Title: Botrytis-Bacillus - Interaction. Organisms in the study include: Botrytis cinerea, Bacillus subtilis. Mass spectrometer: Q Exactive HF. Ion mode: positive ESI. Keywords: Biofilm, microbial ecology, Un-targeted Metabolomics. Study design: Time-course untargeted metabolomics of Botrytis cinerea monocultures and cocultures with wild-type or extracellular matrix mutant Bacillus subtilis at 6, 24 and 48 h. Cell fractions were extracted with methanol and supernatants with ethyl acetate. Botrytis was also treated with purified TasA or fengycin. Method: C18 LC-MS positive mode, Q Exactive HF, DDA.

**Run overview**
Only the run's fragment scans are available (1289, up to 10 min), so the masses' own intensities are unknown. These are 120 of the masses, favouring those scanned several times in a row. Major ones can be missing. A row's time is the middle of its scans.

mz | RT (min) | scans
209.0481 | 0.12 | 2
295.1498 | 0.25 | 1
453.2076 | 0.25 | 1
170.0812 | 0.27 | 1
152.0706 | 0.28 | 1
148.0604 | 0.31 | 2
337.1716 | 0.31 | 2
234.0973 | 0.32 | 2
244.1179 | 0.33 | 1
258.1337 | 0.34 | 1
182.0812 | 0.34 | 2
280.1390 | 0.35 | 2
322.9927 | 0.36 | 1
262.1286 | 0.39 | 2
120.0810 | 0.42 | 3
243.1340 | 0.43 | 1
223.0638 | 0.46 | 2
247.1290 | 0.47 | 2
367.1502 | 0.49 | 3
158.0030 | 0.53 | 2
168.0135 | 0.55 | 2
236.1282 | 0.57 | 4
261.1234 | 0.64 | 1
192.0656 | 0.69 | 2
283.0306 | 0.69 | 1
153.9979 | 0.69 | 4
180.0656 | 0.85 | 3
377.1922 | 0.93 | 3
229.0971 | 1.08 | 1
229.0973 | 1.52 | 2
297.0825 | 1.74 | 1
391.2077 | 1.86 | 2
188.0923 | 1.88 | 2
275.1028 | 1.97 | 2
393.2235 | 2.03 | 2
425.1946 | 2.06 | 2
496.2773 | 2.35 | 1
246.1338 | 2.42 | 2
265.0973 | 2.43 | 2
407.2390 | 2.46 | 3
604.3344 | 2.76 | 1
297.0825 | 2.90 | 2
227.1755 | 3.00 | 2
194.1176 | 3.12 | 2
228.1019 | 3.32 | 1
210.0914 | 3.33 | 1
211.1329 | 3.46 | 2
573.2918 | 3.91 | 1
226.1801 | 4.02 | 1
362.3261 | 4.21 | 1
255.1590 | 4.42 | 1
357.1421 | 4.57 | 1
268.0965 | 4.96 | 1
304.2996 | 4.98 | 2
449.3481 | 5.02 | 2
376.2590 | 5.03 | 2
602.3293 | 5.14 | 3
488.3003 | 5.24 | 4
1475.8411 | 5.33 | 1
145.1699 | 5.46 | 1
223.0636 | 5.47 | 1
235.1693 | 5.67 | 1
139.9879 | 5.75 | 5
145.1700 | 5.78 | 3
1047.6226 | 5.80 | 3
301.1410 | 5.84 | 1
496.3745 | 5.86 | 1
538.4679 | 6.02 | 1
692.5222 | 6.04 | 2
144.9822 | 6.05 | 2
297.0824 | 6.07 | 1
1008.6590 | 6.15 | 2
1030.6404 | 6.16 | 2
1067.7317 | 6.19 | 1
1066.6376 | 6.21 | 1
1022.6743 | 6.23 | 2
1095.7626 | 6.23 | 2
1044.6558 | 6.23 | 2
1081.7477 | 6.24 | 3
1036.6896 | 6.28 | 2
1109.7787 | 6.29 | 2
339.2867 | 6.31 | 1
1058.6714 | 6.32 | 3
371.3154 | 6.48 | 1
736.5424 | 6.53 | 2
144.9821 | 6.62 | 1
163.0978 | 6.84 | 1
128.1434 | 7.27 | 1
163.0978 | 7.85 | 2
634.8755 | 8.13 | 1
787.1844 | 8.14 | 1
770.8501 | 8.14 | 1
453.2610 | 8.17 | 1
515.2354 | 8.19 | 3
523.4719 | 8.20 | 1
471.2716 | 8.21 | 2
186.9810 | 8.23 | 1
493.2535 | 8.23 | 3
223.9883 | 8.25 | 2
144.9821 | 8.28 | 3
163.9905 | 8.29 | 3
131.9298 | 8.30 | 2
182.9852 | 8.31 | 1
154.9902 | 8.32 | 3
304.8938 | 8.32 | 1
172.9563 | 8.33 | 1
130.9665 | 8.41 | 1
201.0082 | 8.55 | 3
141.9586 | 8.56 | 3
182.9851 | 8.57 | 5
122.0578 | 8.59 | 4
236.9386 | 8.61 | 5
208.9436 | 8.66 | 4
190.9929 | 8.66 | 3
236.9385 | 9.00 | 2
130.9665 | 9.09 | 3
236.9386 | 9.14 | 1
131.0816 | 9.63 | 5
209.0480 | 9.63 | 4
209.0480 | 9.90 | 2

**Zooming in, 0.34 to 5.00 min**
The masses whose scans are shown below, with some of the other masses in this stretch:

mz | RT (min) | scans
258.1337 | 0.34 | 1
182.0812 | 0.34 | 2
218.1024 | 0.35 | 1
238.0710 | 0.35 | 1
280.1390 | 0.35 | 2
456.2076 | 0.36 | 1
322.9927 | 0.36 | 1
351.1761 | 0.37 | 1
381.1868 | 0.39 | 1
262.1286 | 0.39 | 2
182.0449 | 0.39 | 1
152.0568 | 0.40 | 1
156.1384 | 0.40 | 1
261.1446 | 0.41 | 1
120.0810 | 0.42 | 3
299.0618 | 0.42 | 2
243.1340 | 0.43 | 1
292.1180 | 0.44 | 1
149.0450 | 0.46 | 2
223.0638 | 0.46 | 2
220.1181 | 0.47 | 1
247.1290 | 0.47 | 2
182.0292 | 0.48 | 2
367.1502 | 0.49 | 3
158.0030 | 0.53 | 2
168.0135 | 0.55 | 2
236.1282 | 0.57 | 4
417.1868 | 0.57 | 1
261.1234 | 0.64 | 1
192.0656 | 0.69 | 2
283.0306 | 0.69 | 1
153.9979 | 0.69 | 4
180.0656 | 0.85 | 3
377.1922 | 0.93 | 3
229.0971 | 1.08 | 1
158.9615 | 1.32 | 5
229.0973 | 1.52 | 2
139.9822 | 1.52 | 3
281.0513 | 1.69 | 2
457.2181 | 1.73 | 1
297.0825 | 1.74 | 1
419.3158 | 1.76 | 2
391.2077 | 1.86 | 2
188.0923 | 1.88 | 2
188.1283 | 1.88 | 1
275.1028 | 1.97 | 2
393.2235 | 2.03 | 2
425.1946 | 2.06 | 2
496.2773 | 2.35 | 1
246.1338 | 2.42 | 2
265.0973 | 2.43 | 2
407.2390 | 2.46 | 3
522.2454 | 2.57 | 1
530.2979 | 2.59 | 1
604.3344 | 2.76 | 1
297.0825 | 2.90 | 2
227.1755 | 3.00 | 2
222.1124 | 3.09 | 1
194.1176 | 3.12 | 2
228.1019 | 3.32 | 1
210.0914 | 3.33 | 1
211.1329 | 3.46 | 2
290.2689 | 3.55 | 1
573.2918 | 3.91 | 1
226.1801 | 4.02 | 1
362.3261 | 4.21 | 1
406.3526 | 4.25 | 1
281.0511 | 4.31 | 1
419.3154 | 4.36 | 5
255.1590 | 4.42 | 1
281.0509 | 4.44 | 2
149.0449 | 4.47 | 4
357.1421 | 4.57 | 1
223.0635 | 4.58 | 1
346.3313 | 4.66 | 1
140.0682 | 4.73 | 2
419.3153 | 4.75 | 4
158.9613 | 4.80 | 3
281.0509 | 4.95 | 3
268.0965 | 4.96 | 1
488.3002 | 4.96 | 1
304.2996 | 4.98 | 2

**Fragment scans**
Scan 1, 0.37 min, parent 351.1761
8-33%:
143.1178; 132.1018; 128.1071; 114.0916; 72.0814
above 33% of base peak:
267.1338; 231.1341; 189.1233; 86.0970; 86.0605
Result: C14H27N2O8+; most likely C14H26N2O8 as [M+H]+. No structure assigned. A better scan would help confirm this. (p = 0.93).
Peaks:
267.1338 C13H19N2O4+
231.1341 C10H19N2O4+
189.1233 C8H17N2O3+
143.1178 C7H15N2O+
132.1018 C6H14NO2+
128.1071 C7H14NO+
114.0916 C6H12NO+
86.0970 C5H12N+
86.0605 C4H8NO+
72.0814 C4H10N+

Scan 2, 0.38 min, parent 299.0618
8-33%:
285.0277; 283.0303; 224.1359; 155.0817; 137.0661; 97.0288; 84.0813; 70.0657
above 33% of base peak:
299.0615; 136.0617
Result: Low-mass fragments fit 136.0617 C5H6N5+, 97.0288 C5H5O2+, 84.0813 C5H10N+, 70.0657 C4H8N+. No confident formula. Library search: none.

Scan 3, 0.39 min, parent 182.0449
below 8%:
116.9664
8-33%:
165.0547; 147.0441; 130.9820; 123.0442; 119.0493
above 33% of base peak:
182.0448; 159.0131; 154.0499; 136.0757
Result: C8H8NO4+; most likely C8H7NO4 as [M+H]+. No structure assigned.

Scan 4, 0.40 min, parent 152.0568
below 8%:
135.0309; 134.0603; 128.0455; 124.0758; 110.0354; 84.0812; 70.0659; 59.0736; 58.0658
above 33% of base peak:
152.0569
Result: The ion is C5H6N5O+.

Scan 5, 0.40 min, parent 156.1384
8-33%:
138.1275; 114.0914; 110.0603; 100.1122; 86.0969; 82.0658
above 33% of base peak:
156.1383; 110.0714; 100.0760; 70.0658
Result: The ion is C9H18NO+. (p = 0.96).
Peaks:
156.1383 C9H18NO+ precursor
138.1275 C9H16N+ loss of H2O
114.0914 C6H12NO+ loss of C3H6
100.1122 C6H14N+ loss of C3H4O
100.0760 C5H10NO+ loss of C4H8
86.0969 C5H12N+ loss of C4H6O
82.0658 C5H8N+ loss of C4H10O
70.0658 C4H8N+ loss of C5H10O

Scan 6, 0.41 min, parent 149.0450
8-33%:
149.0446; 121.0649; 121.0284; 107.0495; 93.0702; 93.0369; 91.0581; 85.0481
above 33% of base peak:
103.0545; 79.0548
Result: Low-mass fragments fit 79.0548 C6H7+. No confident formula. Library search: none.

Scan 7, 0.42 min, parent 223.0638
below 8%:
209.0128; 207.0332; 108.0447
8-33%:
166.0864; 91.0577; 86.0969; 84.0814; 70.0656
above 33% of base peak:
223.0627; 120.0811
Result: Low-mass fragments fit 120.0811 C8H10N+, 108.0447 C6H6NO+, 84.0814 C5H10N+, 70.0656 C4H8N+. No confident formula. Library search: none.

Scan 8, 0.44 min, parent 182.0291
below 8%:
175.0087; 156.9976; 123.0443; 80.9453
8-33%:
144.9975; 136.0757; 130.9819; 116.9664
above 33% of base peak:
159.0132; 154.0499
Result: Likely inorganic or metal-containing ion. A better scan would help confirm this. (p = 0.78)

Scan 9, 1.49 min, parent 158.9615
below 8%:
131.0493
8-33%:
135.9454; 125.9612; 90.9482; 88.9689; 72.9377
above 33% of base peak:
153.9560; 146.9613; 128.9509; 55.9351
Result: Likely salt cluster ion. (p = 0.80)

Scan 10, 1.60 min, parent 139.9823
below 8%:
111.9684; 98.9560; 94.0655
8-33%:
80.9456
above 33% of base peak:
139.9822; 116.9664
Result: Likely inorganic or metal-containing ion. (p = 0.80)

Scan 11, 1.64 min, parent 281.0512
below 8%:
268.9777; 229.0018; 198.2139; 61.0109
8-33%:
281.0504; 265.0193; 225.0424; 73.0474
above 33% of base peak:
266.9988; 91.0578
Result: Likely siloxane background ion. (p = 0.95)

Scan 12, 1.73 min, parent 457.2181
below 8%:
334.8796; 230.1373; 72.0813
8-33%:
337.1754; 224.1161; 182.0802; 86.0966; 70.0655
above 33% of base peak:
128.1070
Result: Low-mass fragments fit 128.1070 C7H14NO+, 86.0966 C5H12N+, 72.0813 C4H10N+, 70.0655 C4H8N+. No confident formula. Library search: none.

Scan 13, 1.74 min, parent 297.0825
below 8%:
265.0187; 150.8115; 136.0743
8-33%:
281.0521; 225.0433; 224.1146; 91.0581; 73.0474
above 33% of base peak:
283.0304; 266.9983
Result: Probably not a sample metabolite as such: iron adduct ion, FeC10H25O4S+. (p = 0.68)

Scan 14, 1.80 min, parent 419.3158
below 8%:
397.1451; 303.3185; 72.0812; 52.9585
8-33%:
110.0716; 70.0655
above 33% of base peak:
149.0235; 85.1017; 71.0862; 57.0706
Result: Low-mass fragments fit 110.0716 C5H8N3+, 85.1017 C6H13+, 72.0812 C4H10N+, 71.0862 C5H11+, 70.0655 C4H8N+, 57.0706 C4H9+. No confident formula. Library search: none.

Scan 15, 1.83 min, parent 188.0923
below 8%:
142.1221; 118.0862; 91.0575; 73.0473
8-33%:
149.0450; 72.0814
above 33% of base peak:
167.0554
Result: Likely siloxane background ion. (p = 0.95)

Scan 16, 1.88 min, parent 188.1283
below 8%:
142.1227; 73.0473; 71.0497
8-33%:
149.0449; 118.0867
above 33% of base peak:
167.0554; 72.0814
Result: C9H18NO3+; most likely C9H17NO3 as [M+H]+. No structure assigned. Some main peaks are unassigned, so the spectrum may be mixed.

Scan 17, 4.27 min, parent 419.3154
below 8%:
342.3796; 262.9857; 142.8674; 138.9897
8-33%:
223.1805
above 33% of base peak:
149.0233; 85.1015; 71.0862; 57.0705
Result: C26H43O4+; most likely C26H42O4 as [M+H]+. No structure assigned. (p = 0.97).
Peaks:
149.0233 C8H5O3+
85.1015 C6H13+
71.0862 C5H11+
57.0705 C4H9+

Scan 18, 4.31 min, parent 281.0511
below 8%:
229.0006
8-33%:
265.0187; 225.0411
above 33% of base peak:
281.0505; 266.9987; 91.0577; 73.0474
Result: Likely siloxane background ion. (p = 0.95)

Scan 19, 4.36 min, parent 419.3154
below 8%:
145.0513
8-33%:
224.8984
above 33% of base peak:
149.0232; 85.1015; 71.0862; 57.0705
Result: C26H43O4+; most likely C26H42O4 as [M+H]+. No structure assigned. (p = 0.97). Likely class: Benzene and substituted derivatives.
Peaks:
149.0232 C8H5O3+
85.1015 C6H13+
71.0862 C5H11+
57.0705 C4H9+

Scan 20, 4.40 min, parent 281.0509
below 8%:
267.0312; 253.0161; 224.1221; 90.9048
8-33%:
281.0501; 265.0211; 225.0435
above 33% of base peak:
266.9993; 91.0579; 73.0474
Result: Likely siloxane background ion. (p = 0.95)

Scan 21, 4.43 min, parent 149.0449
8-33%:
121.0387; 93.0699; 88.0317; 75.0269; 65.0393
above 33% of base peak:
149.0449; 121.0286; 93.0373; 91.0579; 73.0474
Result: No confident formula. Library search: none.

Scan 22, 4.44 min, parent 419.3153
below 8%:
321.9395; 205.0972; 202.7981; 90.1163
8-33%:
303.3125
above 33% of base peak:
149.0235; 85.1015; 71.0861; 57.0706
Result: C26H43O4+; most likely C26H42O4 as [M+H]+. No structure assigned. (p = 0.97).
Peaks:
149.0235 C8H5O3+
85.1015 C6H13+
71.0861 C5H11+
57.0706 C4H9+

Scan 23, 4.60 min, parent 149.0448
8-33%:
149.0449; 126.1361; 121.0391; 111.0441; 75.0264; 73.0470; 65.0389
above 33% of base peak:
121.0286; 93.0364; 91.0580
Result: Low-mass fragments fit 111.0441 C6H7O2+. No confident formula. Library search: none.

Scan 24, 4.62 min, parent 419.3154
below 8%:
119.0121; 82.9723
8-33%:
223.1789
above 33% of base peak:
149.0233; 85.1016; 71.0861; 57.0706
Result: C26H43O4+; most likely C26H42O4 as [M+H]+. No structure assigned. (p = 0.97).
Peaks:
149.0233 C8H5O3+
85.1016 C6H13+
71.0861 C5H11+
57.0706 C4H9+

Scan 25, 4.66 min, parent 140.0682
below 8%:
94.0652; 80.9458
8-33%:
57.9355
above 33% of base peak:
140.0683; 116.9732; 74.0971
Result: No confident formula. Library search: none.

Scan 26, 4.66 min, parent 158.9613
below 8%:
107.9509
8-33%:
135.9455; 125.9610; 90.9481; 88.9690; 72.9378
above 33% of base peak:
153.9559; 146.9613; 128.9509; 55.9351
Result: Likely salt cluster ion. (p = 0.80)

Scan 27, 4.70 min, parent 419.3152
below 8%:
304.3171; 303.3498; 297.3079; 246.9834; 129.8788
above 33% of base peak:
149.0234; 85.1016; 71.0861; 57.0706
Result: C26H43O4+; most likely C26H42O4 as [M+H]+. No structure assigned. (p = 0.97).
Peaks:
149.0234 C8H5O3+
85.1016 C6H13+
71.0861 C5H11+
57.0706 C4H9+

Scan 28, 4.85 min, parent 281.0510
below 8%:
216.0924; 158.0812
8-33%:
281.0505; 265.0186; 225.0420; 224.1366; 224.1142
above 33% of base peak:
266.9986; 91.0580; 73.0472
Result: Likely siloxane background ion. (p = 0.95)

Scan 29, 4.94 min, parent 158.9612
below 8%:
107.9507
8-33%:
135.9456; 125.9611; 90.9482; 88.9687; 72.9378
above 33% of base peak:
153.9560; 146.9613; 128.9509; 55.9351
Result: Likely inorganic or metal-containing ion. (p = 0.80)

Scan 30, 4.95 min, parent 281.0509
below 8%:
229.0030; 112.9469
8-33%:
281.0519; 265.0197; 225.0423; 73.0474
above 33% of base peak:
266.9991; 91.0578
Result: Likely siloxane background ion. (p = 0.95)

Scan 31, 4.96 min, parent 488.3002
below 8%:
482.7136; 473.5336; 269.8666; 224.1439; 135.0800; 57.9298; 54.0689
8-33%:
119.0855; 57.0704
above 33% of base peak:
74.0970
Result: Ranked ion formulas (unconfirmed): C28H42NO6+, score 0.72. If C28H42NO6+: fragment formulas: 224.1439 C16H18N+, 135.0800 C9H11O+, 119.0855 C9H11+, 57.0704 C4H9+. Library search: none.

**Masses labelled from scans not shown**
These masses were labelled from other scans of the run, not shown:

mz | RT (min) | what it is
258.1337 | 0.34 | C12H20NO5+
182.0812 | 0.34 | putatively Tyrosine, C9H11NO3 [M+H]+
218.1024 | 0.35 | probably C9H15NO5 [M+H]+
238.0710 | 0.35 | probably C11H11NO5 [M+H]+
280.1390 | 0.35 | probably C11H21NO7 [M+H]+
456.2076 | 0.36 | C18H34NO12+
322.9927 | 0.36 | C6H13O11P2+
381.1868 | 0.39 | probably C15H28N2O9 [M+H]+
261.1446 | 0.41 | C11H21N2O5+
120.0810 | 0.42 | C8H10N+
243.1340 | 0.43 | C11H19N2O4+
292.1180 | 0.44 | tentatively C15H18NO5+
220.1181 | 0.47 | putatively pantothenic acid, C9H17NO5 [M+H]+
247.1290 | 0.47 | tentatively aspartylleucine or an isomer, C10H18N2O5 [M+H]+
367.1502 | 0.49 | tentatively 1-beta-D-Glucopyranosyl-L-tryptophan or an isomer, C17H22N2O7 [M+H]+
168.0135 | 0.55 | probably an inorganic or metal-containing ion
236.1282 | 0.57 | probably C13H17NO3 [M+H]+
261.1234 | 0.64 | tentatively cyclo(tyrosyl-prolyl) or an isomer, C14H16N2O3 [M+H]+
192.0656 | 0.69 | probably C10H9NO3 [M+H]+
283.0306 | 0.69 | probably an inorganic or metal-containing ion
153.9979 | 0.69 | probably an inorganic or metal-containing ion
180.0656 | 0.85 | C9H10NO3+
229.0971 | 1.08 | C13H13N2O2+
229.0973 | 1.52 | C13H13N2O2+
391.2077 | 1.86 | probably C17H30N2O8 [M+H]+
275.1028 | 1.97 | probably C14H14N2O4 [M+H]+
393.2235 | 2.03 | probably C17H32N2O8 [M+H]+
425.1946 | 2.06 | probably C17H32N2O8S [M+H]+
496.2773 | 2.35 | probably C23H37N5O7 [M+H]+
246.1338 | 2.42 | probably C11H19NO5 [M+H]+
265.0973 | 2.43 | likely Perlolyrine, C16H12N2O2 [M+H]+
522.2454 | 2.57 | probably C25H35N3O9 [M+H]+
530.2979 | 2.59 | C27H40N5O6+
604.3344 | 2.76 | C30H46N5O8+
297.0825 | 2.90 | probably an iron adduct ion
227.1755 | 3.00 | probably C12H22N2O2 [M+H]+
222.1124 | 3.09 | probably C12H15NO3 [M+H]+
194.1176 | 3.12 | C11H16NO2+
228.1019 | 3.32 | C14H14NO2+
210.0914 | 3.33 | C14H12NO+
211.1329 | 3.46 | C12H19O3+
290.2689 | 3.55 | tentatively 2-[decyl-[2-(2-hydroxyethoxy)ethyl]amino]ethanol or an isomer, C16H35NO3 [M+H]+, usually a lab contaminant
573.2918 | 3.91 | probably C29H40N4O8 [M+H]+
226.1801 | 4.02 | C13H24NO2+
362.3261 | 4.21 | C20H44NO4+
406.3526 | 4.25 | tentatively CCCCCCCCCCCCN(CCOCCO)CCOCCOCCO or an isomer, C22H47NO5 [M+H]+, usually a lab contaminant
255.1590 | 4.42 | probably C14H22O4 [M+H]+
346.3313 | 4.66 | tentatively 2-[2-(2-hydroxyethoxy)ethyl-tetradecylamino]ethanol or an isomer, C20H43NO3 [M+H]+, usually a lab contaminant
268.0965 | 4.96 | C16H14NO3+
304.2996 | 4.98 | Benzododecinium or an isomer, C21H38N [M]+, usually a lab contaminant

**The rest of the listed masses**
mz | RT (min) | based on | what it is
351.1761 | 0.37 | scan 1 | probably C14H26N2O8 [M+H]+
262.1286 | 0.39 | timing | probably [M+H-H2O]+ of the molecule that gives 280.1390 (C11H21NO7)
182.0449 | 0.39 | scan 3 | probably C8H7NO4 [M+H]+
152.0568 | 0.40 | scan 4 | probably C5H6N5O+
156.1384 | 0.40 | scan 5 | C9H18NO+
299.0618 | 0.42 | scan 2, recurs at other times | unknown (perhaps background, or a peak's tail)
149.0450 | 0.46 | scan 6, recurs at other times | unknown (perhaps background, or a peak's tail)
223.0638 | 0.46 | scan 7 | unknown
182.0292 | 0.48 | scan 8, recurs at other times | probably an inorganic or metal-containing ion (perhaps background, or a peak's tail)
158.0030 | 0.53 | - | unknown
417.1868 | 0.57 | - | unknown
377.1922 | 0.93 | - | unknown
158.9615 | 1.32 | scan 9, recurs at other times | probably a salt cluster ion (perhaps background, or a peak's tail)
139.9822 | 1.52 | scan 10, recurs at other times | probably an inorganic or metal-containing ion (perhaps background, or a peak's tail)
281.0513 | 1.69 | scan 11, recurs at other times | probably a siloxane background ion (perhaps background, or a peak's tail)
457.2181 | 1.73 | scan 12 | unknown
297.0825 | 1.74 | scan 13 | probably an iron adduct ion
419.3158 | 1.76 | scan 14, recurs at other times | unknown (perhaps background, or a peak's tail)
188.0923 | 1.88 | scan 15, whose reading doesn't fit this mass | unknown
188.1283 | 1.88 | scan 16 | probably C9H17NO3 [M+H]+ (the spectrum may be mixed)
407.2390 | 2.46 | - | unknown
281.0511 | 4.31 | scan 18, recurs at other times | probably a siloxane background ion (perhaps background, or a peak's tail)
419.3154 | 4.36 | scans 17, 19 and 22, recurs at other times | probably C26H42O4 [M+H]+ (perhaps background, or a peak's tail)
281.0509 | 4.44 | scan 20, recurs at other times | probably a siloxane background ion (perhaps background, or a peak's tail)
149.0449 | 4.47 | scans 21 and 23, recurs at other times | unknown (perhaps background, or a peak's tail)
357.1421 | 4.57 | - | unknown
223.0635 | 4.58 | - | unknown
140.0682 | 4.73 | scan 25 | unknown
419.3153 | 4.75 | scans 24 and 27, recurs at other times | probably C26H42O4 [M+H]+ (perhaps background, or a peak's tail)
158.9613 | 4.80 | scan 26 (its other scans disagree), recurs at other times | probably a salt cluster ion (perhaps background, or a peak's tail)
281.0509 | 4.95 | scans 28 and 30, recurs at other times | probably a siloxane background ion (perhaps background, or a peak's tail)
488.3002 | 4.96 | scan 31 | unknown

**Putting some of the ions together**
- At 0.35 min, 2 masses probably come from one molecule, C11H21NO7: 280.1390 [M+H]+ and 262.1286 [M+H-H2O]+.